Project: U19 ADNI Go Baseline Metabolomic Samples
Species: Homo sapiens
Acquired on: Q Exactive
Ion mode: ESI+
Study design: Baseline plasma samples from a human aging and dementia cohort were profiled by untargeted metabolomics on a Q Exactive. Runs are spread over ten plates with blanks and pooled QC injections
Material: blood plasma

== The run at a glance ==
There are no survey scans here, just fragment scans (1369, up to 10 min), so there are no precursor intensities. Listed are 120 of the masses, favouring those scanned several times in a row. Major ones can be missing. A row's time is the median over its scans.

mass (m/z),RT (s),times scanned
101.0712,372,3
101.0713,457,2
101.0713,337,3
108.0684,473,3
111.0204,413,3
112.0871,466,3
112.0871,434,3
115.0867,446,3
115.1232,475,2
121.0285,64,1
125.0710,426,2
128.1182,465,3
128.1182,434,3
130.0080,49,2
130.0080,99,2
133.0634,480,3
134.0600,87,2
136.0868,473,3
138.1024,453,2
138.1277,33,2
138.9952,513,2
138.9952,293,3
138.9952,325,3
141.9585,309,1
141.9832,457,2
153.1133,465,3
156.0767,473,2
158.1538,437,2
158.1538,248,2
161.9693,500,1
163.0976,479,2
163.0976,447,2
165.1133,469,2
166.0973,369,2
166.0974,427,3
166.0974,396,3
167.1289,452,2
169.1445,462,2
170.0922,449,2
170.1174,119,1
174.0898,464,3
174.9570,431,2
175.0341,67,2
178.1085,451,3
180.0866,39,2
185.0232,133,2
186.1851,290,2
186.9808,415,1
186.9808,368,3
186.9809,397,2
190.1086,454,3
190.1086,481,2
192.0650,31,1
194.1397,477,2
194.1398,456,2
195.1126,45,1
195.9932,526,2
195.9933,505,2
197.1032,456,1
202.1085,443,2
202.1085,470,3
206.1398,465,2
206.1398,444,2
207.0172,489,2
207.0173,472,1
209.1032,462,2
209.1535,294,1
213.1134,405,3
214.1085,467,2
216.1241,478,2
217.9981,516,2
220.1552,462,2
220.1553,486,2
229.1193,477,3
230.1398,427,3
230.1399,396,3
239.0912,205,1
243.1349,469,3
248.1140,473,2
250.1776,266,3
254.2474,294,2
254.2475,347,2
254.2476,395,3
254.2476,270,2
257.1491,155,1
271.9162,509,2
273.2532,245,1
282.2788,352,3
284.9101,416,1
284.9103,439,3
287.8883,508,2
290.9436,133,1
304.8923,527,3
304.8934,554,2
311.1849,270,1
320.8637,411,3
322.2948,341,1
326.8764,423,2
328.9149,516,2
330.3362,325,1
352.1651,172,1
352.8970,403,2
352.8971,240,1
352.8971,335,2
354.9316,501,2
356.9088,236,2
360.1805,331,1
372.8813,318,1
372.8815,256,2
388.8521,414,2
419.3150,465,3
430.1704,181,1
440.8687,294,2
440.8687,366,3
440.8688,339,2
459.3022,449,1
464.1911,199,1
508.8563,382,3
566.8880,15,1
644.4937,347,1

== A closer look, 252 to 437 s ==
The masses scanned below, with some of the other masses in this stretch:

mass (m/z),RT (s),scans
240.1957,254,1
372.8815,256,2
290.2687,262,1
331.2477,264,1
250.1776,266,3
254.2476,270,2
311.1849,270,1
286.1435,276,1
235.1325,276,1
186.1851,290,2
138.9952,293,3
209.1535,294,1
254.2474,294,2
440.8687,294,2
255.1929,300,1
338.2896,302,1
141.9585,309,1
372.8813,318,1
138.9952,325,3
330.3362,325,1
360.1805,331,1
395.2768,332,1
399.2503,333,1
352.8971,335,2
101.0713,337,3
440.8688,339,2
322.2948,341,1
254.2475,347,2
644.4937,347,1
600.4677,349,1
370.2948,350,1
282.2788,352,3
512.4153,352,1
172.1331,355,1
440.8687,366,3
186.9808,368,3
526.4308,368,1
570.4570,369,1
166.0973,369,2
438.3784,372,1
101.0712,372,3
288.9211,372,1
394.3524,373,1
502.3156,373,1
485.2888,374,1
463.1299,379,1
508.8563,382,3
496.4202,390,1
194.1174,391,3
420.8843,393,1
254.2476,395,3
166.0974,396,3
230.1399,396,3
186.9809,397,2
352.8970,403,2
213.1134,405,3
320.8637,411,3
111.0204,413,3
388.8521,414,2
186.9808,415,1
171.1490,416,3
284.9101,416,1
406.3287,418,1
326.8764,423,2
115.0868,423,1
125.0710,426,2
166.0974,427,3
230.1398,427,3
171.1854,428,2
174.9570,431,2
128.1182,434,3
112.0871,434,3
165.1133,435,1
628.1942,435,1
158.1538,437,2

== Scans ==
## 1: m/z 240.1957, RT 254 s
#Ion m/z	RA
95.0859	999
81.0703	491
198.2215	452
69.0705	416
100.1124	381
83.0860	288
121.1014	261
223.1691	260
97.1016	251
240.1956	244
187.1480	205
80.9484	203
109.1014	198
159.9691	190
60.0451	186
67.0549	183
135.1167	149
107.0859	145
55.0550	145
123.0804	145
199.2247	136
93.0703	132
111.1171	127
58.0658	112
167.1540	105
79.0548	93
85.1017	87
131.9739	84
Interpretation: Composition C14H26NO2+; not identified further. Confidence 0.99.
Peak assignments:
240.1956: precursor
223.1691: C14H23O2+
187.1480: C14H19+
135.1167: C10H15+
123.0804: C8H11O+
121.1014: C9H13+
111.1171: C8H15+
109.1014: C8H13+
107.0859: C8H11+
97.1016: C7H13+
95.0859: C7H11+
93.0703: C7H9+
85.1017: C6H13+
83.0860: C6H11+
81.0703: C6H9+
79.0548: C6H7+
69.0705: C5H9+
67.0549: C5H7+
55.0550: C4H7+

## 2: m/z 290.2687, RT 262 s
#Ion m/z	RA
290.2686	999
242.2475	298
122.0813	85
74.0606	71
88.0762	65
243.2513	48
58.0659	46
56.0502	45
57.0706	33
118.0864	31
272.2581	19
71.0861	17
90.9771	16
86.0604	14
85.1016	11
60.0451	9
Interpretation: C16H36NO3+; most likely C16H35NO3 as [M+H]+. No structure assigned. Confidence 0.90. Class: Organonitrogen compounds.
Ranked candidates for C16H35NO3 [M+H]+:
N,N-bis(2-hydroxyethyl)dodecan-1-amine oxide, CCCCCCCCCCCC[N+]([O-])(CCO)CCO, p=0.49
none of these, p=0.51
Peak assignments:
290.2686: precursor
272.2581: C16H34NO2+
242.2475: C15H32NO+
122.0813: C4H12NO3+
118.0864: C5H12NO2+
88.0762: C4H10NO+
86.0604: C4H8NO+
74.0606: C3H8NO+
71.0861: C5H11+
58.0659: C3H8N+
57.0706: C4H9+
56.0502: C3H6N+

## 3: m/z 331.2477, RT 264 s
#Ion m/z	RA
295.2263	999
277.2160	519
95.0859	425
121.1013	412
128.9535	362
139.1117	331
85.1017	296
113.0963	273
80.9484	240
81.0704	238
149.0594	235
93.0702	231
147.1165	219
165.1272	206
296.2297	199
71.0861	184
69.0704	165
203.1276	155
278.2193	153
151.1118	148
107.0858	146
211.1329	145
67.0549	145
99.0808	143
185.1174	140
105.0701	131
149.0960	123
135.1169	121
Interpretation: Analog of FA 18:1;O2; mass difference +15.9949, +O. (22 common, 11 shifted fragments) Formula C18H34O5, [M+H]+. Treat the relationship as a lead only.
Peak assignments:
295.2263: C18H31O3+
277.2160: C18H29O2+
203.1276: C10H19O4+
165.1272: C11H17O+
151.1118: C10H15O+
149.0960: C10H13O+
149.0594: C9H9O2+
147.1165: C11H15+
139.1117: C9H15O+
135.1169: C10H15+
121.1013: C9H13+
113.0963: C7H13O+
107.0858: C8H11+
99.0808: C6H11O+
95.0859: C7H11+
93.0702: C7H9+
85.1017: C6H13+
81.0704: C6H9+
71.0861: C5H11+
69.0704: C5H9+
67.0549: C5H7+

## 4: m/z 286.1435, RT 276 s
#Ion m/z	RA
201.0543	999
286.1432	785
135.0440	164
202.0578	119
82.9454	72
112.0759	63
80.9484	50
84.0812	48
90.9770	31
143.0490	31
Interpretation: [M+H]+, C17H19NO3, O=C(C=CC=Cc1ccc2c(c1)OCO2)N1CCCCC1, Piperine [level 2].
Peak assignments:
286.1432: precursor
201.0543: C12H9O3+ (piece *C(=O)C=CC=Cc1ccc2c(c1)OCO2)
143.0490: C10H7O+
135.0440: C8H7O2+
112.0759: C6H10NO+ (piece *C(=O)N1CCCCC1)
84.0812: C5H10N+ tetrahydropyridinium (piperidine type)

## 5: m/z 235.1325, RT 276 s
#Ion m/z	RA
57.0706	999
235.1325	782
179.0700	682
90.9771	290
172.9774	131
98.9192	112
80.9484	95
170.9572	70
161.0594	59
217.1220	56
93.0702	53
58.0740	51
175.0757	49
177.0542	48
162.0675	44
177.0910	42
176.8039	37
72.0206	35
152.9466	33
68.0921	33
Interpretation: C14H19O3+; most likely C14H18O3 as [M+H]+. No structure assigned. Confidence 0.94.
Ranked candidates for C14H18O3 [M+H]+:
7-tert-butyl-5,8-dihydroxy-3,4-dihydro-2H-naphthalen-1-one, CC(C)(C)c1cc(O)c2c(c1O)C(=O)CCC2, p=0.09
1-(3-acetyl-5-tert-butyl-2-hydroxyphenyl)ethanone, CC(=O)c1cc(C(C)(C)C)cc(C(C)=O)c1O, p=0.04
CC(C)(C)c1cc(C(=O)O)c(O)c2c1CCC2, p=0.04
none of these, p=0.83
Peak assignments:
235.1325: precursor
217.1220: C14H17O2+
179.0700: C10H11O3+
177.0910: C11H13O2+
177.0542: C10H9O3+
175.0757: C11H11O2+
161.0594: C10H9O2+
93.0702: C7H9+
57.0706: C4H9+

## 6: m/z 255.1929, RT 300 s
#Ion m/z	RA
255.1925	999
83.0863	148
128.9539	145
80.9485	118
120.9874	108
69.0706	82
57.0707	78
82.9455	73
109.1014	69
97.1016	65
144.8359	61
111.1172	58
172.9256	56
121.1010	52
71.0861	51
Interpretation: C13H28NaO3+; most likely C13H28O3 as [M+Na]+. No structure assigned. Confidence 0.93. Class: Organooxygen compounds. Another ion of the same compound would help confirm this.
Peak assignments:
255.1925: precursor
121.1010: C9H13+
111.1172: C8H15+
109.1014: C8H13+
97.1016: C7H13+
83.0863: C6H11+
71.0861: C5H11+
69.0706: C5H9+
57.0707: C4H9+

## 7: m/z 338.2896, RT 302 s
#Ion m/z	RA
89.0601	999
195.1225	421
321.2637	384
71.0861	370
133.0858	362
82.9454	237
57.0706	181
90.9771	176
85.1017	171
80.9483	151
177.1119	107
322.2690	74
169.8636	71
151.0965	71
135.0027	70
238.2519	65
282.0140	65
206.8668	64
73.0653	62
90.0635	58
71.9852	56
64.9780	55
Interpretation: C17H40NO5+; most likely C17H36O5 as [M+NH4]+. No structure assigned. Confidence 0.99. Class: Organooxygen compounds.
Ranked candidates for C17H36O5 [M+NH4]+:
2-[2-[2-(2-nonoxyethoxy)ethoxy]ethoxy]ethanol, CCCCCCCCCOCCOCCOCCOCCO, p=0.29
2-[2-[2-[2-(7-methyloctoxy)ethoxy]ethoxy]ethoxy]ethanol, CC(C)CCCCCCOCCOCCOCCOCCO, p=0.18
2-[2-[2-[2-(6-methyloctoxy)ethoxy]ethoxy]ethoxy]ethanol, CCC(C)CCCCCOCCOCCOCCOCCO, p=0.09
none of these, p=0.44
Peak assignments:
321.2637: C17H37O5+
195.1225: C8H19O5+
151.0965: C6H15O4+
85.1017: C6H13+
73.0653: C4H9O+
71.0861: C5H11+
57.0706: C4H9+

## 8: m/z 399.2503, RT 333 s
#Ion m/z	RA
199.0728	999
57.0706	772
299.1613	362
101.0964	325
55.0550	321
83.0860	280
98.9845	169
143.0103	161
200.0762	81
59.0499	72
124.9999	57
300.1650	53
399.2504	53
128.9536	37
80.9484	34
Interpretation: Tri(butoxyethyl)phosphate, CCCCOCCOP(=O)(OCCOCCCC)OCCOCCCC; C18H39O7P, [M+H]+. No standard was run. Confidence 0.97. Class: Organic phosphoric acids and derivatives.
Ranked candidates for C18H39O7P [M+H]+:
Tri(butoxyethyl)phosphate, CCCCOCCOP(=O)(OCCOCCCC)OCCOCCCC, p=0.97
none of these, p=0.03
Peak assignments:
399.2504: precursor
299.1613: C12H28O6P+ (piece *OP(=O)(OCCOCCCC)OCCOCCCC)
199.0728: C6H16O5P+
143.0103: C2H8O5P+
124.9999: C2H6O4P+
101.0964: C6H13O+ (piece *CCOCCCC)
98.9845: H4O4P+
83.0860: C6H11+
59.0499: C3H7O+
57.0706: C4H9+ (piece *CCCC)
55.0550: C4H7+

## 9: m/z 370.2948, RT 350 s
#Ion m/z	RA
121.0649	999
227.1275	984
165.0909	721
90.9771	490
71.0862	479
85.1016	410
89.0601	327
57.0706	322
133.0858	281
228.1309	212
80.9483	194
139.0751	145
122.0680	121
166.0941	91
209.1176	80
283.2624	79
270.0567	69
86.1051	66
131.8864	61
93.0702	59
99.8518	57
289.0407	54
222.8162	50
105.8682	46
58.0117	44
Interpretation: C21H40NO4+; most likely C21H36O4 as [M+NH4]+. No structure assigned. Confidence 0.99. Class: Phenol ethers.
Peak assignments:
283.2624: C18H35O2+
227.1275: C12H19O4+
165.0909: C10H13O2+
139.0751: C8H11O2+
121.0649: C8H9O+
93.0702: C7H9+
85.1016: C6H13+
71.0862: C5H11+
57.0706: C4H9+

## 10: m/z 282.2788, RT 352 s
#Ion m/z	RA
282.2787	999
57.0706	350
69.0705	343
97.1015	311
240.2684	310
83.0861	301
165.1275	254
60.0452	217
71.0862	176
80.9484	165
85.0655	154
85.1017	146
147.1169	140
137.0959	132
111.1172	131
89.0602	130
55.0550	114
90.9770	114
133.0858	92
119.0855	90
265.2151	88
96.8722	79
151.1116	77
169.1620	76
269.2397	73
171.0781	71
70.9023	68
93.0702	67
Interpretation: Composition C18H36NO+; not identified further. May be an in-source fragment. Confidence 0.99.
Peak assignments:
282.2787: precursor
240.2684: C16H34N+
151.1116: C10H15O+
147.1169: C11H15+
137.0959: C9H13O+
119.0855: C9H11+
111.1172: C8H15+
97.1015: C7H13+
93.0702: C7H9+
85.1017: C6H13+
85.0655: C5H9O+
83.0861: C6H11+
71.0862: C5H11+
69.0705: C5H9+
60.0452: C2H6NO+
57.0706: C4H9+
55.0550: C4H7+

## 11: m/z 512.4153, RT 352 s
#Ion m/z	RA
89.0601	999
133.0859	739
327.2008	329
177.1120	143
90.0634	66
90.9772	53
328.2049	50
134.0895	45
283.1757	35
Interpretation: C26H58NO8+; most likely C26H54O8 as [M+NH4]+. No structure assigned. Confidence 0.95. Class: Organooxygen compounds.
Peak assignments:
327.2008: C14H31O8+
177.1120: C8H17O4+
133.0859: C6H13O3+
89.0601: C4H9O2+

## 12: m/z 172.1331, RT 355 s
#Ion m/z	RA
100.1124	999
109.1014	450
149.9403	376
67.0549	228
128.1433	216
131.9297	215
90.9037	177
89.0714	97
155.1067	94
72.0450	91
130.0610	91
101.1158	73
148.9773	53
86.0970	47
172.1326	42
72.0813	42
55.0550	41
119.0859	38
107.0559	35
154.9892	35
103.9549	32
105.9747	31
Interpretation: Composition C9H18NO2+; not identified further. Confidence 1.00.
Peak assignments:
172.1326: precursor
155.1067: C9H15O2+
109.1014: C8H13+
67.0549: C5H7+
55.0550: C4H7+

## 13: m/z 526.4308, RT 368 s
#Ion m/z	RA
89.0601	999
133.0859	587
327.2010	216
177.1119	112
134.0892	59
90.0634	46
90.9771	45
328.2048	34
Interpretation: C27H60NO8+; most likely C27H56O8 as [M+NH4]+. No structure assigned. Confidence 0.97. Class: Organooxygen compounds.
Ranked candidates for C27H56O8 [M+NH4]+:
CCCCCCCCCCCCCOCCOCCOCCOCCOCCOCCOCCO, p=0.19
CCCCCCCCCCCC(C)OCCOCCOCCOCCOCCOCCOCCO (in silico), p=0.10
none of these, p=0.71
Peak assignments:
327.2010: C14H31O8+

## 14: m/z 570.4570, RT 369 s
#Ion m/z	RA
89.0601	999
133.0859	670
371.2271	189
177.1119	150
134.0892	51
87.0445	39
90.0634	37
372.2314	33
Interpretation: C29H64NO9+; most likely C29H60O9 as [M+NH4]+. No structure assigned. Confidence 0.96. Class: Organooxygen compounds.
Ranked candidates for C29H60O9 [M+NH4]+:
CCCCCCCCCCCC(C)OCCOCCOCCOCCOCCOCCOCCOCCO, p=0.26
CCCCCCCCCCCCCOCCOCCOCCOCCOCCOCCOCCOCCO, p=0.14
CCCCCCCCCCC(CC)OCCOCCOCCOCCOCCOCCOCCOCCO (in silico), p=0.04
CCCCCCC(CCCCCC)OCCOCCOCCOCCOCCOCCOCCOCCO (in silico), p=0.03
none of these, p=0.53
Peak assignments:
371.2271: C16H35O9+
177.1119: C8H17O4+
133.0859: C6H13O3+
89.0601: C4H9O2+

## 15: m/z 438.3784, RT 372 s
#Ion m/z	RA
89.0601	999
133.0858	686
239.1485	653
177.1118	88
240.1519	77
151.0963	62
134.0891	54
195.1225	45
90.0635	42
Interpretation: C23H52NO6+; most likely C23H48O6 as [M+NH4]+. No structure assigned. Confidence 0.90. Class: Organooxygen compounds.
Ranked candidates for C23H48O6 [M+NH4]+:
2-[2-[2-[2-(2-tridecoxyethoxy)ethoxy]ethoxy]ethoxy]ethanol, CCCCCCCCCCCCCOCCOCCOCCOCCOCCO, p=0.13
CCCCCCCCCCCC(C)OCCOCCOCCOCCOCCO (in silico), p=0.08
CCCCCCCC(CCCCC)OCCOCCOCCOCCOCCO, p=0.03
none of these, p=0.76
Peak assignments:
239.1485: C10H23O6+
195.1225: C8H19O5+
151.0963: C6H15O4+

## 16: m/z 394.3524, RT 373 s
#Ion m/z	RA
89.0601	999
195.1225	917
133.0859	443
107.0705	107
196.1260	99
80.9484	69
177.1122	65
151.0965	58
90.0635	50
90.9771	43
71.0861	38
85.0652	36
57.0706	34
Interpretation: C21H48NO5+; most likely C21H44O5 as [M+NH4]+. No structure assigned. Confidence 0.98.
Ranked candidates for C21H44O5 [M+NH4]+:
2-[2-[2-(2-tridecoxyethoxy)ethoxy]ethoxy]ethanol, CCCCCCCCCCCCCOCCOCCOCCOCCO, p=0.13
2-[2-[2-(2-tridecan-7-yloxyethoxy)ethoxy]ethoxy]ethanol, CCCCCCC(CCCCCC)OCCOCCOCCOCCO, p=0.06
CCCCCCCCCCCC(C)OCCOCCOCCOCCO (in silico), p=0.04
none of these, p=0.77
Peak assignments:
195.1225: C8H19O5+
151.0965: C6H15O4+
107.0705: C4H11O3+

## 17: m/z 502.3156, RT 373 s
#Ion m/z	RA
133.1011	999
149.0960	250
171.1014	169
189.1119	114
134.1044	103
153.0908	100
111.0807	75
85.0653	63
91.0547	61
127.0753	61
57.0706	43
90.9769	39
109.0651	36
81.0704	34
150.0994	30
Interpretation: Level 3: C29H40O6 | [M+NH4]+ | CCCc1ccc(C2OC(C(O)CO)C3OC(c4ccc(CCC)cc4)OC(CCC)C3O2)cc1 or isomer.
Peak assignments:
189.1119: C9H17O4+
171.1014: C9H15O3+
153.0908: C9H13O2+
149.0960: C10H13O+
133.1011: C10H13+
109.0651: C7H9O+
91.0547: C7H7+
85.0653: C5H9O+

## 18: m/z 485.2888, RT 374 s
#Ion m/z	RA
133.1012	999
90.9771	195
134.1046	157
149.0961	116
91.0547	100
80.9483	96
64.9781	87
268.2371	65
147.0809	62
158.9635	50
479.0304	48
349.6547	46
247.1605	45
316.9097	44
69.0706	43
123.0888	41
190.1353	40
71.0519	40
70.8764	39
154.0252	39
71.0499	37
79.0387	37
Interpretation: Elutes with scan 17, and together they fit one molecule, C29H40O6, as [M+NH4]+ there and [M+H]+ here. [M+H]+ of C29H40O6, probably CCCc1ccc(C2OC(C(O)CO)C3OC(c4ccc(CCC)cc4)OC(CCC)C3O2)cc1. Confidence 0.81. Class: Benzene and substituted derivatives.
Ranked candidates for C29H40O6 [M+H]+:
CCCc1ccc(C2OC(C(O)CO)C3OC(c4ccc(CCC)cc4)OC(CCC)C3O2)cc1, p=0.81
none of these, p=0.19
Peak assignments:
149.0961: C10H13O+
147.0809: C10H11O+
133.1012: C10H13+
91.0547: C7H7+ benzyl/tropylium
69.0706: C5H9+

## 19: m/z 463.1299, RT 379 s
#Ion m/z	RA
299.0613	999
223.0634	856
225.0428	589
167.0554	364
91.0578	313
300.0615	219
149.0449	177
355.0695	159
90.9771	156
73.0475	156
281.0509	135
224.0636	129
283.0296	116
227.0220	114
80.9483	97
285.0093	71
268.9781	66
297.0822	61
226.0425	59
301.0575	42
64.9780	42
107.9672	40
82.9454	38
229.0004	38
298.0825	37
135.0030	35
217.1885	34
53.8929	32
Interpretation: Level 2: C23H25F3N2O5S | [M+H-2H2O]+ | CC1CN(c2ccc(OC(F)(F)F)cc2)CC(C)N1S(=O)(=O)c1cccc2c1CC(C(=O)O)C2.
Peak assignments:
355.0695: C19H10F3N2O2+
299.0613: C16H13NO3S+•
297.0822: C20H10FN2+
283.0296: C15H9NO3S+•
91.0578: C4H11S+

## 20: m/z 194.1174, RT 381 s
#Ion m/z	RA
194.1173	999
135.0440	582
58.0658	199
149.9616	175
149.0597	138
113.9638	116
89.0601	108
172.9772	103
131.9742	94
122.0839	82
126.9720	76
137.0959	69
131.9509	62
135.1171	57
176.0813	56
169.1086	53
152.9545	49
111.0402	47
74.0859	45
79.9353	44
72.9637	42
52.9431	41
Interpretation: C11H16NO2+; most likely C11H15NO2 as [M+H]+. No structure assigned. Confidence 0.95.
Ranked candidates for C11H15NO2 [M+H]+:
1,3-Benzodioxolylbutanamine, CCC(N)Cc1ccc2c(c1)OCO2, p=0.08
CNC(C)Cc1cccc(C(=O)O)c1 (in silico), p=0.03
none of these, p=0.89
Peak assignments:
194.1173: precursor
149.0597: C9H9O2+
137.0959: C9H13O+
135.1171: C10H15+
135.0440: C8H7O2+
58.0658: C3H8N+

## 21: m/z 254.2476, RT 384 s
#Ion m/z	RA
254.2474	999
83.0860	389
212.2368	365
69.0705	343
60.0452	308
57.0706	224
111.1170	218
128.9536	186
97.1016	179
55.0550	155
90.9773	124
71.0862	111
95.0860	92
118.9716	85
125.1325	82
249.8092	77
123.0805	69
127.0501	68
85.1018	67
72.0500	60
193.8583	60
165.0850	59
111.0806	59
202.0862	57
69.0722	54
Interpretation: Composition C16H32NO+; not identified further. Confidence 1.00.
Ranked candidates:
N-[(Z)-tetradec-9-enyl]acetamide, CCCCC=CCCCCCCCCNC(C)=O as [M+H]+, p=0.12
N-(3-hydroxytetradecan-2-yl)acetamide, CCCCCCCCCCCC(O)C(C)NC(C)=O as [M+H-H2O]+, p=0.07
none of these, p=0.81
Peak assignments:
254.2474: precursor
212.2368: C14H30N+
125.1325: C9H17+
123.0805: C8H11O+
111.1170: C8H15+
111.0806: C7H11O+
97.1016: C7H13+
95.0860: C7H11+
85.1018: C6H13+
83.0860: C6H11+
71.0862: C5H11+
69.0705: C5H9+
60.0452: C2H6NO+
57.0706: C4H9+
55.0550: C4H7+

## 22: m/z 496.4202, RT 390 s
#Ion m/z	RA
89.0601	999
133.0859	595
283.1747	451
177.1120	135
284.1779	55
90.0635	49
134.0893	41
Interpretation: C26H58NO7+; most likely C26H54O7 as [M+NH4]+. No structure assigned. Confidence 0.92. Class: Organooxygen compounds.
Peak assignments:
283.1747: C12H27O7+

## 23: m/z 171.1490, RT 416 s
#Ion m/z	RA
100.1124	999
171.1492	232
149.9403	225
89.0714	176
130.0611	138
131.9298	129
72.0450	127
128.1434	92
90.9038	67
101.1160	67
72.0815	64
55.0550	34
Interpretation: C9H19N2O+; most likely C9H18N2O as [M+H]+. No structure assigned. Confidence 0.90.
Ranked candidates for C9H18N2O [M+H]+:
2-amino-N-cyclohexylpropanamide, CC(N)C(=O)NC1CCCCC1, p=0.21
none of these, p=0.79
Peak assignments:
171.1492: precursor
128.1434: C8H18N+
100.1124: C6H14N+
89.0714: C3H9N2O+
72.0815: C4H10N+
72.0450: C3H6NO+

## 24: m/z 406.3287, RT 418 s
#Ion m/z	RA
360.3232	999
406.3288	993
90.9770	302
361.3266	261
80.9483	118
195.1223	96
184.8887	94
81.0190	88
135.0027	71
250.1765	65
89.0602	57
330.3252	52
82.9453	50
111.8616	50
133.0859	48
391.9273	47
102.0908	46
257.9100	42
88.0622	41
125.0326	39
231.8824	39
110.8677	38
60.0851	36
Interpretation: C23H45NNaO3+; most likely C23H45NO3 as [M+Na]+. No structure assigned. Another ion of the same compound would help confirm this. Confidence 0.92.
Peak assignments:
406.3288: precursor
360.3232: C22H43NNaO+
102.0908: C5H12NO+

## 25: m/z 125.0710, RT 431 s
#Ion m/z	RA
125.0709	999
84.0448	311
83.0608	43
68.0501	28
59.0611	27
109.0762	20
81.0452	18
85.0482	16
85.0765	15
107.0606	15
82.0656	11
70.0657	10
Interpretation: Composition C6H9N2O+; not identified further. Confidence 1.00.
Peak assignments:
125.0709: precursor
107.0606: C6H7N2+
84.0448: C4H6NO+
83.0608: C4H7N2+
81.0452: C4H5N2+
68.0501: C4H6N+
59.0611: C2H7N2+

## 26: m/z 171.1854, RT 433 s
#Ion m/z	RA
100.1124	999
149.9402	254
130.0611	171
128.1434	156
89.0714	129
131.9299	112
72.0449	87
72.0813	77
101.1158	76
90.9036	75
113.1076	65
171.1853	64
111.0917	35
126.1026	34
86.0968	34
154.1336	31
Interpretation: C10H23N2+; most likely C10H22N2 as [M+H]+. No structure assigned. Confidence 0.90.
Peak assignments:
171.1853: precursor
128.1434: C8H18N+
113.1076: C6H13N2+
100.1124: C6H14N+
72.0813: C4H10N+

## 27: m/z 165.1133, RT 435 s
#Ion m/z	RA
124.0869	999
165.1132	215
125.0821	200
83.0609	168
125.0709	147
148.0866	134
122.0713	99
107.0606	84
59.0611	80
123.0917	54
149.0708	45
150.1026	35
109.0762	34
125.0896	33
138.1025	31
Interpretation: Composition C8H13N4+; not identified further. Confidence 1.00.
Peak assignments:
165.1132: precursor
148.0866: C8H10N3+
125.0821: C5H9N4+
124.0869: C6H10N3+
123.0917: C7H11N2+
122.0713: C6H8N3+
107.0606: C6H7N2+
83.0609: C4H7N2+
59.0611: C2H7N2+

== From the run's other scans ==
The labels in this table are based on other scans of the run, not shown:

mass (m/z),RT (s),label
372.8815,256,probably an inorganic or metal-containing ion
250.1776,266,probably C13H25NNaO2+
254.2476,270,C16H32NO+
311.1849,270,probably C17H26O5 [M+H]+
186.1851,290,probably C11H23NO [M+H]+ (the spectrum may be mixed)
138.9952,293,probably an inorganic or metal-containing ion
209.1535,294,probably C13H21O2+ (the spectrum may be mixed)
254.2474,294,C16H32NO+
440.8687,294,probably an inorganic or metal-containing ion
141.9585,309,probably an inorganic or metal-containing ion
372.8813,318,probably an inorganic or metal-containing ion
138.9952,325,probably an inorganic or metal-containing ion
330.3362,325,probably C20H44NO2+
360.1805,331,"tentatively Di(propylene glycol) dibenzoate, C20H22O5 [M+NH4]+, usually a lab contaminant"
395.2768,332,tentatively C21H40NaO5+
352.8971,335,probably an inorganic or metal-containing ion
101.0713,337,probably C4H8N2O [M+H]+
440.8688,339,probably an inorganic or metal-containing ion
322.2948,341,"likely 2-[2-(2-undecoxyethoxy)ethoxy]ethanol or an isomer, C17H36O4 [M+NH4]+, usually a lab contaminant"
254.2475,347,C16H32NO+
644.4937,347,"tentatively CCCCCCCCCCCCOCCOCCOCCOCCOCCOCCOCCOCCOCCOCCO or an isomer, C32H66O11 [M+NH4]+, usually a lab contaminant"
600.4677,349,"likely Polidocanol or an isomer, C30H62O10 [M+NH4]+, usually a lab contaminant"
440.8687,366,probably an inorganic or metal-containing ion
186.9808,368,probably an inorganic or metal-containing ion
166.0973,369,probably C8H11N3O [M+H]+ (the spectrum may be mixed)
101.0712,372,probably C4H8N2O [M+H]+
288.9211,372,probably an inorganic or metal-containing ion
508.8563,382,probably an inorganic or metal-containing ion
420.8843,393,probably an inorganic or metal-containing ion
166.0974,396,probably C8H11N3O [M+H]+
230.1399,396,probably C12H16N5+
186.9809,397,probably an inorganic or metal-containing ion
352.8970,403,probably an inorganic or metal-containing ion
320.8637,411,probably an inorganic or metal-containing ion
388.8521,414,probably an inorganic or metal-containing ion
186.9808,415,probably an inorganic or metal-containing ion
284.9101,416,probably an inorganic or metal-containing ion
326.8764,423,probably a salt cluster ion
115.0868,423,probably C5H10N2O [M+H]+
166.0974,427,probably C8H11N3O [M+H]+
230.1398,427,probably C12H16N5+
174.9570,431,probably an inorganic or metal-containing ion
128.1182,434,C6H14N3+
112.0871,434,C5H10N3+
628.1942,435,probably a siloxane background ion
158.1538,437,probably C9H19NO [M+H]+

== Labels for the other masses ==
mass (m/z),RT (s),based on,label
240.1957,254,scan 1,C14H26NO2+
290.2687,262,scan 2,probably C16H35NO3 [M+H]+
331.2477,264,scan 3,probably C18H34O5 [M+H]+
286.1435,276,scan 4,"putatively Piperine, C17H19NO3 [M+H]+"
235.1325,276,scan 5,probably C14H18O3 [M+H]+
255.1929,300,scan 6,probably C13H28O3 [M+Na]+
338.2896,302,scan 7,probably C17H36O5 [M+NH4]+
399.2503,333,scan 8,"Tri(butoxyethyl)phosphate, C18H39O7P [M+H]+, usually a lab contaminant"
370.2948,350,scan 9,probably C21H36O4 [M+NH4]+
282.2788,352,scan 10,C18H36NO+
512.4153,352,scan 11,"probably C26H54O8 [M+NH4]+, in a PEG-type series, so probably a contaminant"
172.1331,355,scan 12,C9H18NO2+
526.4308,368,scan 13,"probably C27H56O8 [M+NH4]+, in a PEG-type series, so probably a contaminant"
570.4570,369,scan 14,"probably C29H60O9 [M+NH4]+, in a PEG-type series, so probably a contaminant"
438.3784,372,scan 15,"probably C23H48O6 [M+NH4]+, in a PEG-type series, so probably a contaminant"
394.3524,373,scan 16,"probably C21H44O5 [M+NH4]+, in a PEG-type series, so probably a contaminant"
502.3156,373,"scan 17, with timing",probably [M+NH4]+ of the molecule that gives 485.2888 (C29H40O6)
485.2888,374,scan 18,"likely CCCc1ccc(C2OC(C(O)CO)C3OC(c4ccc(CCC)cc4)OC(CCC)C3O2)cc1, C29H40O6 [M+H]+"
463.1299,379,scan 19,"putatively CC1CN(c2ccc(OC(F)(F)F)cc2)CC(C)N1S(=O)(=O)c1cccc2c1CC(C(=O)O)C2, C23H25F3N2O5S [M+H-2H2O]+"
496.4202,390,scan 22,"probably C26H54O7 [M+NH4]+, in a PEG-type series, so probably a contaminant"
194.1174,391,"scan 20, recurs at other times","probably C11H15NO2 [M+H]+ (perhaps background, or a peak's tail)"
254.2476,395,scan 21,C16H32NO+
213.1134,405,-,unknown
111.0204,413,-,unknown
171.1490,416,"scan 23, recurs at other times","probably C9H18N2O [M+H]+ (perhaps background, or a peak's tail)"
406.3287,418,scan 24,probably C23H45NO3 [M+Na]+
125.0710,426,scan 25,C6H9N2O+
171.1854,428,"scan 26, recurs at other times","probably C10H22N2 [M+H]+ (perhaps background, or a peak's tail)"
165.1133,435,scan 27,C8H13N4+

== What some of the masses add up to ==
- At 374 s, 2 masses probably come from one molecule, likely CCCc1ccc(C2OC(C(O)CO)C3OC(c4ccc(CCC)cc4)OC(CCC)C3O2)cc1 (C29H40O6): 485.2888 [M+H]+ and 502.3156 [M+NH4]+.